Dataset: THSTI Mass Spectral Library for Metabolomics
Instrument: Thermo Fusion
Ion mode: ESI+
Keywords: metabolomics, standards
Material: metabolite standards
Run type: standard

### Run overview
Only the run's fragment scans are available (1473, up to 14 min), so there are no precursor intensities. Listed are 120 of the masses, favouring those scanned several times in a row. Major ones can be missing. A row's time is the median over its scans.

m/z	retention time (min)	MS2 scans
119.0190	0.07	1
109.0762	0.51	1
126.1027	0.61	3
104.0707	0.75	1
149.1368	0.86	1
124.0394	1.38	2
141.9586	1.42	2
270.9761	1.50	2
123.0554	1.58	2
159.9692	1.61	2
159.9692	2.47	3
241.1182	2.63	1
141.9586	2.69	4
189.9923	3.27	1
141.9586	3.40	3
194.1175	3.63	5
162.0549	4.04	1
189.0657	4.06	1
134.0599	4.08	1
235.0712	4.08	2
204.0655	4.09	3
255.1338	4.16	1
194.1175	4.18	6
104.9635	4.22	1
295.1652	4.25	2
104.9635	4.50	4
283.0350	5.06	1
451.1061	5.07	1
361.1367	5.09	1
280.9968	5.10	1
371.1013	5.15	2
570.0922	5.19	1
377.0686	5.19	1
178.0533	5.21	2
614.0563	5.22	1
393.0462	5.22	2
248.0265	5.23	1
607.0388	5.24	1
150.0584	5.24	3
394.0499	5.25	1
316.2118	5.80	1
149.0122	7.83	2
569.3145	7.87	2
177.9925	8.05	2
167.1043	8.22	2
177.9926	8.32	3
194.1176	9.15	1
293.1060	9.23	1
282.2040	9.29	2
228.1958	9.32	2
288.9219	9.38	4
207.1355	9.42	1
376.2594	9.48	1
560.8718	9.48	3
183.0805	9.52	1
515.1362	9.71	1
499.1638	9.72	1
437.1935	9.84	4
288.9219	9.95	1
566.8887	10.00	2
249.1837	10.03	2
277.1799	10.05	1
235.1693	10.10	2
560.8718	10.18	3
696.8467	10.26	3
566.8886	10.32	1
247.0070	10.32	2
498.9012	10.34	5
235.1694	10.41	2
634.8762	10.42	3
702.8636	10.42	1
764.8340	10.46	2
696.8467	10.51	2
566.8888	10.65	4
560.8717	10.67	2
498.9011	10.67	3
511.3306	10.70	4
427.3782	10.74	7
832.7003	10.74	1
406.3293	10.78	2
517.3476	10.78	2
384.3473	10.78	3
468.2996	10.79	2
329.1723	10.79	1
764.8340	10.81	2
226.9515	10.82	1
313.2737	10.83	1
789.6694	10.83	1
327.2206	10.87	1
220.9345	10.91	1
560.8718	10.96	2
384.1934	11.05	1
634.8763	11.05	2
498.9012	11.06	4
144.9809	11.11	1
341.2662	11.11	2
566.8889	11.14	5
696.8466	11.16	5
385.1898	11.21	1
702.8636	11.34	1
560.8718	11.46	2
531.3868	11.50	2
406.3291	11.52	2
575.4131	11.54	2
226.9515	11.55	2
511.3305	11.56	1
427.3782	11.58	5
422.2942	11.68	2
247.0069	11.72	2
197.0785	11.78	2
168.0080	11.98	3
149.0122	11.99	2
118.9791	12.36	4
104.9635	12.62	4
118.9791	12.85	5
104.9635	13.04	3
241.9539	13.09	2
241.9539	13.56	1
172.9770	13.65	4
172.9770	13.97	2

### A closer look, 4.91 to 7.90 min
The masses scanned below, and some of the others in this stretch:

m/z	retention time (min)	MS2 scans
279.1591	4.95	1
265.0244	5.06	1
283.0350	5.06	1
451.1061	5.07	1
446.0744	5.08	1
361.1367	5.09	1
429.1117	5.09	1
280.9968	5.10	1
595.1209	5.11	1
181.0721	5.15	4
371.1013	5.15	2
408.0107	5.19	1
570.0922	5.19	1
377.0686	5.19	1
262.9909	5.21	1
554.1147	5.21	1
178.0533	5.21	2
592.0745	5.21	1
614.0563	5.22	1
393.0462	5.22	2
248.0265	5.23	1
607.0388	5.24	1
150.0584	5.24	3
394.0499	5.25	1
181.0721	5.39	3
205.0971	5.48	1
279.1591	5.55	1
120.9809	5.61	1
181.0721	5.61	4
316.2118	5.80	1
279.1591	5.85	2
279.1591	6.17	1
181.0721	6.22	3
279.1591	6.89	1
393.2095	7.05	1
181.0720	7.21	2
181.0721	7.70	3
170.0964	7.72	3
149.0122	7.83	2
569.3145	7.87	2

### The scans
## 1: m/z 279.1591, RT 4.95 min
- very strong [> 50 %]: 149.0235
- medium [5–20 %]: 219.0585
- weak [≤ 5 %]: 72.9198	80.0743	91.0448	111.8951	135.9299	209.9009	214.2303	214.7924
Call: Ion C16H23O4+, likely [M+H]+ of C16H22O4; structure open. (p = 0.94). Class: Benzene and substituted derivatives.
Peak formulas, by exact mass:
  149.0235 = C8H5O3+

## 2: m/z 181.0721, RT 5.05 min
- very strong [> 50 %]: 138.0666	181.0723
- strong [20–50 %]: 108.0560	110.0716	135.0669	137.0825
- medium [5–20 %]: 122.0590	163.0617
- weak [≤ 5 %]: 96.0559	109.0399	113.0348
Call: [M+H]+, C7H8N4O2, Cn1cnc2c1c(=O)[nH]c(=O)n2C, Theobromine [level 2].
Peak formulas, by exact mass:
  96.0559 = C4H6N3+ (C3H3NO2 lost)
  108.0560 = C5H6N3+ (C2H3NO2 lost)
  110.0716 = C5H8N3+ (C2HNO2 lost)
  113.0348 = C4H5N2O2+ (C3H4N2 lost)
  122.0590 = C5H6N4+•
  135.0669 = C6H7N4+ (CH2O2 lost)
  137.0825 = C6H9N4+ (CO2 lost)
  138.0666 = C6H8N3O+ (HNCO lost)
  163.0617 = C7H7N4O+ (H2O lost)
  181.0723 = precursor

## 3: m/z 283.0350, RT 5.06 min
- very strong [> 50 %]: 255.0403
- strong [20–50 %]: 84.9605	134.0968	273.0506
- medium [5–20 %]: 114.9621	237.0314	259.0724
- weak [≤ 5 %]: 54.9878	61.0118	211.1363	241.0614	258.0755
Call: Reads as calcium adduct ion (CaC8H11N4O5+). (p = 0.64)

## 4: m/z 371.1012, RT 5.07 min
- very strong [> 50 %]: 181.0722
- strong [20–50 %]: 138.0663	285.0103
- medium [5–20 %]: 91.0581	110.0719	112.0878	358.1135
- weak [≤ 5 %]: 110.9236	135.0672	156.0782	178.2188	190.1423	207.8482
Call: Likely siloxane background ion. A better scan would help confirm this. (p = 0.93)

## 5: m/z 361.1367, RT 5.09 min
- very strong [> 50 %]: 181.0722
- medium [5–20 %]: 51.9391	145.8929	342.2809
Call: Best ion formula, uncertain: C14H17N8O4+. (p = 0.72).
Peak formulas, by exact mass:
  181.0722 = C7H9N4O2+

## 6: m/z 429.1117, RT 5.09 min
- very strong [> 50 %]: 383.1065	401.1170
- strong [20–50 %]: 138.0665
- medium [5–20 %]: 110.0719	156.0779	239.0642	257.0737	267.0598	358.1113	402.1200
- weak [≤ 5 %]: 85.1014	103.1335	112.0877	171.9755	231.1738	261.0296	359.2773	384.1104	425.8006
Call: Neutral losses: CO to 401.1170, CH2O2 to 383.1065, C6H10O5 to 267.0598. Fragments with one fitting formula: 138.0665 C6H8N3O+, 110.0719 C5H8N3+.

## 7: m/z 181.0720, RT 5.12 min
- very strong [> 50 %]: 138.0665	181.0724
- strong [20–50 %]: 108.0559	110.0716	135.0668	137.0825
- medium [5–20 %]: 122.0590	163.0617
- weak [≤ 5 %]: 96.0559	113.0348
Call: Putatively Theobromine (C7H8N4O2, [M+H]+): Cn1cnc2c1c(=O)[nH]c(=O)n2C.
Peak formulas, by exact mass:
  96.0559 = C4H6N3+ (C3H3NO2 lost)
  108.0559 = C5H6N3+ (C2H3NO2 lost)
  110.0716 = C5H8N3+ (C2HNO2 lost)
  113.0348 = C4H5N2O2+ (C3H4N2 lost)
  122.0590 = C5H6N4+•
  135.0668 = C6H7N4+ (CH2O2 lost)
  137.0825 = C6H9N4+ (CO2 lost)
  138.0665 = C6H8N3O+ (HNCO lost)
  163.0617 = C7H7N4O+ (H2O lost)
  181.0724 = precursor

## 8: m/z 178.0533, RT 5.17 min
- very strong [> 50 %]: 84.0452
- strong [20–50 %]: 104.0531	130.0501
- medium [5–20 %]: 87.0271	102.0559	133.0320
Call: [M+H]+ of C6H11NO3S; a weak lead is N-formyl-l-methionine, CSCCC(NC=O)C(=O)O or something close to it. (p = 0.55).
Ranked candidates for C6H11NO3S [M+H]+:
  N-formyl-l-methionine, CSCCC(NC=O)C(=O)O 0.48
  not listed 0.52
Peak formulas, by exact mass:
  84.0452 = C4H6NO+ (C2H6O2S lost)
  87.0271 = C4H7S+ (C2H5NO3 lost)
  102.0559 = C4H8NO2+ (C2H4OS lost)
  104.0531 = C4H10NS+ (C2H2O3 lost)
  130.0501 = C5H8NO3+ (CH4S lost)
  133.0320 = C5H9O2S+ (CH3NO lost)

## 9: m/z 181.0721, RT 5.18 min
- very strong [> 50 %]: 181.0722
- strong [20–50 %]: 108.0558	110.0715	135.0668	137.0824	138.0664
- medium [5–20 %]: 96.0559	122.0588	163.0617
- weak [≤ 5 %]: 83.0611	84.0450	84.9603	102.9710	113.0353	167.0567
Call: Level 2: Theobromine | C7H8N4O2 | [M+H]+ | Cn1cnc2c1c(=O)[nH]c(=O)n2C.
Peak formulas, by exact mass:
  96.0559 = C4H6N3+ (C3H3NO2 lost)
  108.0558 = C5H6N3+ (C2H3NO2 lost)
  110.0715 = C5H8N3+ (C2HNO2 lost)
  113.0353 = C4H5N2O2+ (C3H4N2 lost)
  122.0588 = C5H6N4+•
  135.0668 = C6H7N4+ (CH2O2 lost)
  137.0824 = C6H9N4+ (CO2 lost)
  138.0664 = C6H8N3O+ (HNCO lost)
  163.0617 = C7H7N4O+ (H2O lost)
  181.0722 = precursor

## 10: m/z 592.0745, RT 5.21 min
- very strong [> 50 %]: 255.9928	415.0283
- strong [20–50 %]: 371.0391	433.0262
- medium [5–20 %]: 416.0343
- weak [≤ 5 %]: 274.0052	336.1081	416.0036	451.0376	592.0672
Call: Ranked ion formulas (unconfirmed): C23H25NNaO12P2+, score 0.09.

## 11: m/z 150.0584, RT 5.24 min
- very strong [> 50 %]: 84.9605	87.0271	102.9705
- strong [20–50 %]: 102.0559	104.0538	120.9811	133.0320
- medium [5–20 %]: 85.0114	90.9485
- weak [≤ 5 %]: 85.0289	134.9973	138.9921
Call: The ion is C5H12NO2S+. Much of the strong signal is not assigned to this ion.

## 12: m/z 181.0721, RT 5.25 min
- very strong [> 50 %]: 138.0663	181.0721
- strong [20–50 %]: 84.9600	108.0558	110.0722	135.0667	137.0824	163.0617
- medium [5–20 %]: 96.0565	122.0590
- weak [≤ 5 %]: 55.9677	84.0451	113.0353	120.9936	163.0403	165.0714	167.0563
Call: [M+H]+ of Theobromine (C7H8N4O2); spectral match. Cn1cnc2c1c(=O)[nH]c(=O)n2C.
Peak formulas, by exact mass:
  96.0565 = C4H6N3+ (C3H3NO2 lost)
  108.0558 = C5H6N3+ (C2H3NO2 lost)
  110.0722 = C5H8N3+ (C2HNO2 lost)
  113.0353 = C4H5N2O2+ (C3H4N2 lost)
  122.0590 = C5H6N4+•
  135.0667 = C6H7N4+ (CH2O2 lost)
  137.0824 = C6H9N4+ (CO2 lost)
  138.0663 = C6H8N3O+ (HNCO lost)
  163.0617 = C7H7N4O+ (H2O lost)
  181.0721 = precursor

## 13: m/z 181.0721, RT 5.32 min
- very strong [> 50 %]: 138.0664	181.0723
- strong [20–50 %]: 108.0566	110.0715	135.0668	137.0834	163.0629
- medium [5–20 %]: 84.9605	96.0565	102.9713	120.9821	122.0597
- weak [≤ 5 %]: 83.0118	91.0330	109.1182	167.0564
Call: [M+H]+, C7H8N4O2, Cn1cnc2c1c(=O)[nH]c(=O)n2C, Theobromine [level 2].
Peak formulas, by exact mass:
  96.0565 = C4H6N3+ (C3H3NO2 lost)
  108.0566 = C5H6N3+ (C2H3NO2 lost)
  110.0715 = C5H8N3+ (C2HNO2 lost)
  135.0668 = C6H7N4+ (CH2O2 lost)
  137.0834 = C6H9N4+ (CO2 lost)
  138.0664 = C6H8N3O+ (HNCO lost)
  181.0723 = precursor

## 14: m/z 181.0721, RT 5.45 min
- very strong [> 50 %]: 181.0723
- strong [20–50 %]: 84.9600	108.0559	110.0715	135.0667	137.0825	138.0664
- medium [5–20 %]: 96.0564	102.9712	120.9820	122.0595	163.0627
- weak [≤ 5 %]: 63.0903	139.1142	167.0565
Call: Tentative: Theobromine (C7H8N4O2, [M+H]+), Cn1cnc2c1c(=O)[nH]c(=O)n2C, or a close isomer.
Peak formulas, by exact mass:
  96.0564 = C4H6N3+ (C3H3NO2 lost)
  108.0559 = C5H6N3+ (C2H3NO2 lost)
  110.0715 = C5H8N3+ (C2HNO2 lost)
  135.0667 = C6H7N4+ (CH2O2 lost)
  137.0825 = C6H9N4+ (CO2 lost)
  138.0664 = C6H8N3O+ (HNCO lost)
  163.0627 = C7H7N4O+ (H2O lost)
  181.0723 = precursor

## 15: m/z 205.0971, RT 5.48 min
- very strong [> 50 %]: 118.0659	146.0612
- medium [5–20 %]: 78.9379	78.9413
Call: Ion C11H13N2O2+, likely [M+H]+ of C11H12N2O2; structure open. (p = 0.74).
Ranked candidates for C11H12N2O2 [M+H]+:
  3-amino-3-(1H-indol-3-yl)propanoic acid, NC(CC(=O)O)c1c[nH]c2ccccc12 0.11
  not listed 0.89
Peak formulas, by exact mass:
  118.0659 = C8H8N+ (C3H5NO2 lost)
  146.0612 = C9H8NO+ (C2H5NO lost)

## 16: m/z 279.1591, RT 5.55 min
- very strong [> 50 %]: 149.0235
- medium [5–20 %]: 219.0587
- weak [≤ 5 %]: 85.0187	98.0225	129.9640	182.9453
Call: Ion C16H23O4+, likely [M+H]+ of C16H22O4; structure open. (p = 0.96).
Peak formulas, by exact mass:
  149.0235 = C8H5O3+

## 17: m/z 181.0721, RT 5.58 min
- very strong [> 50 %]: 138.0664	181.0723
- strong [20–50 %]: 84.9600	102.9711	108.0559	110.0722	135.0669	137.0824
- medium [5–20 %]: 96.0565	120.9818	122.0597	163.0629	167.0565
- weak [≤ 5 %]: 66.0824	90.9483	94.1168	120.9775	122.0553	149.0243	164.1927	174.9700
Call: Tentatively Theobromine, Cn1cnc2c1c(=O)[nH]c(=O)n2C (C7H8N4O2, [M+H]+). (p = 0.57).
Ranked candidates for C7H8N4O2 [M+H]+:
  Theobromine, Cn1cnc2c1c(=O)[nH]c(=O)n2C 0.57
  not listed 0.43
Peak formulas, by exact mass:
  96.0565 = C4H6N3+ (C3H3NO2 lost)
  108.0559 = C5H6N3+ (C2H3NO2 lost)
  110.0722 = C5H8N3+ (C2HNO2 lost)
  135.0669 = C6H7N4+ (CH2O2 lost)
  137.0824 = C6H9N4+ (CO2 lost)
  138.0664 = C6H8N3O+ (HNCO lost)
  163.0629 = C7H7N4O+ (H2O lost)
  167.0565 = C6H7N4O2+ (CH2 lost)
  181.0723 = precursor

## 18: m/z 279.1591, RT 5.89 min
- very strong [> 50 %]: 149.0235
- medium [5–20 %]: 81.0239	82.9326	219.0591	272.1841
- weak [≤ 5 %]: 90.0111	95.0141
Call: Ion C16H23O4+, likely [M+H]+ of C16H22O4; structure open. (p = 0.96).
Peak formulas, by exact mass:
  149.0235 = C8H5O3+

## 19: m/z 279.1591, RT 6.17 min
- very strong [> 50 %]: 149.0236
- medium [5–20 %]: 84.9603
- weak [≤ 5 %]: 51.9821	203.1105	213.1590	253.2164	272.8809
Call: Ion C16H23O4+, likely [M+H]+ of C16H22O4; structure open. (p = 0.96).
Peak formulas, by exact mass:
  149.0236 = C8H5O3+

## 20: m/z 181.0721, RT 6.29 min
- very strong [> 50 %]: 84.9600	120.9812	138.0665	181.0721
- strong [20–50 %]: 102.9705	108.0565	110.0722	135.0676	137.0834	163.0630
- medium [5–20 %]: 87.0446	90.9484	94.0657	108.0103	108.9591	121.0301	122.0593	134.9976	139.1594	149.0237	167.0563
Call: The ion is C7H9N4O2+.

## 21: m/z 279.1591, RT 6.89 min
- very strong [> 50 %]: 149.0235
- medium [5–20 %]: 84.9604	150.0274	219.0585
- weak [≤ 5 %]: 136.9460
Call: Ion C16H23O4+, likely [M+H]+ of C16H22O4; structure open. (p = 0.92). Class: Benzene and substituted derivatives.
Peak formulas, by exact mass:
  149.0235 = C8H5O3+

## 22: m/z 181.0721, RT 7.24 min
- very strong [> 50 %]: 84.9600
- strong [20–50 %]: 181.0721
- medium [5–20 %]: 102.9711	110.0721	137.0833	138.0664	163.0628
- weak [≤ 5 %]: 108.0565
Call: The ion is C7H9N4O2+. Much of the strong signal is not assigned to this ion.

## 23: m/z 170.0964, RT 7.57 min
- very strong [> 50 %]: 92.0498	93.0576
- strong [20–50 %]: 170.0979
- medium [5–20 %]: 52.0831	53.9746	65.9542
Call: The ion is C12H12N+. (p = 1.00).
Peak formulas, by exact mass:
  92.0498 = C6H6N+ (C6H6 lost)
  93.0576 = C6H7N+•
  170.0979 = precursor

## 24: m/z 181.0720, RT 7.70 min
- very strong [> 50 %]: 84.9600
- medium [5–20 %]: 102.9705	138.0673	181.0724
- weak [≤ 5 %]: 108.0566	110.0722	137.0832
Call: The ion is C7H9N4O2+. Much of the strong signal is not assigned to this ion.

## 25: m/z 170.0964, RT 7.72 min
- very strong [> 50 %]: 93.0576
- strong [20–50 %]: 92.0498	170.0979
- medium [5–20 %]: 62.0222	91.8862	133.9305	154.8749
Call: The ion is C12H12N+. (p = 1.00).
Peak formulas, by exact mass:
  92.0498 = C6H6N+ (C6H6 lost)
  93.0576 = C6H7N+•
  170.0979 = precursor

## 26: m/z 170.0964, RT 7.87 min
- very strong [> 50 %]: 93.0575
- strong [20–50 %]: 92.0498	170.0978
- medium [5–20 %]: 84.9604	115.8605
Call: The ion is C12H12N+. (p = 1.00). Class: Benzene and substituted derivatives.
Peak formulas, by exact mass:
  92.0498 = C6H6N+ (C6H6 lost)
  93.0575 = C6H7N+•
  170.0978 = precursor

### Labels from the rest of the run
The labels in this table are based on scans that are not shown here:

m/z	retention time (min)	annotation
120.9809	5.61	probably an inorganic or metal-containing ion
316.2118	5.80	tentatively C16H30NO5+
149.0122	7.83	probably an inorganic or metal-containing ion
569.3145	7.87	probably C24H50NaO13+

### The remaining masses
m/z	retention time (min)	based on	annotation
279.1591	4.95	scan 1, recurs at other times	probably C16H22O4 [M+H]+ (perhaps background, or a peak's tail)
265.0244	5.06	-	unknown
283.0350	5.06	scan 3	probably a calcium adduct ion
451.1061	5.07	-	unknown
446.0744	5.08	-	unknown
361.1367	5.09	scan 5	tentatively C14H17N8O4+
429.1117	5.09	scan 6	unknown
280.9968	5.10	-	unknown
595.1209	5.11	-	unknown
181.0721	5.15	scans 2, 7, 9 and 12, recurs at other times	putatively Theobromine, C7H8N4O2 [M+H]+ (perhaps background, or a peak's tail)
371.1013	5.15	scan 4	probably a siloxane background ion
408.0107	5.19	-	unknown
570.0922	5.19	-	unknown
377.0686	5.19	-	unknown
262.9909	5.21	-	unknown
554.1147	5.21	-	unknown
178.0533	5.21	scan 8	tentatively N-formyl-l-methionine or an isomer, C6H11NO3S [M+H]+
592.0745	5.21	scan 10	unknown
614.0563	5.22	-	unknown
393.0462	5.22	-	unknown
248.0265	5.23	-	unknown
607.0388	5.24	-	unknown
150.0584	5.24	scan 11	probably C5H12NO2S+ (the spectrum may be mixed)
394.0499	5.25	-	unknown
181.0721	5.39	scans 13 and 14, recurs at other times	putatively Theobromine, C7H8N4O2 [M+H]+ (perhaps background, or a peak's tail)
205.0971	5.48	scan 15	probably C11H12N2O2 [M+H]+
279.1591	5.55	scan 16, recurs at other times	probably C16H22O4 [M+H]+ (perhaps background, or a peak's tail)
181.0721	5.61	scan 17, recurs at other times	tentatively Theobromine, C7H8N4O2 [M+H]+ (perhaps background, or a peak's tail)
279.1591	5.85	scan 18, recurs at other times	probably C16H22O4 [M+H]+ (perhaps background, or a peak's tail)
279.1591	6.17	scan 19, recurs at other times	probably C16H22O4 [M+H]+ (perhaps background, or a peak's tail)
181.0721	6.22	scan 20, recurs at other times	probably C7H9N4O2+ (perhaps background, or a peak's tail)
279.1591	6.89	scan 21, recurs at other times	probably C16H22O4 [M+H]+ (perhaps background, or a peak's tail)
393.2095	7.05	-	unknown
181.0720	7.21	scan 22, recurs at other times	probably C7H9N4O2+ (the spectrum may be mixed) (perhaps background, or a peak's tail)
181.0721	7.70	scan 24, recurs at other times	probably C7H9N4O2+ (the spectrum may be mixed) (perhaps background, or a peak's tail)
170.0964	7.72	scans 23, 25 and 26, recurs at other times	C12H12N+ (perhaps background, or a peak's tail)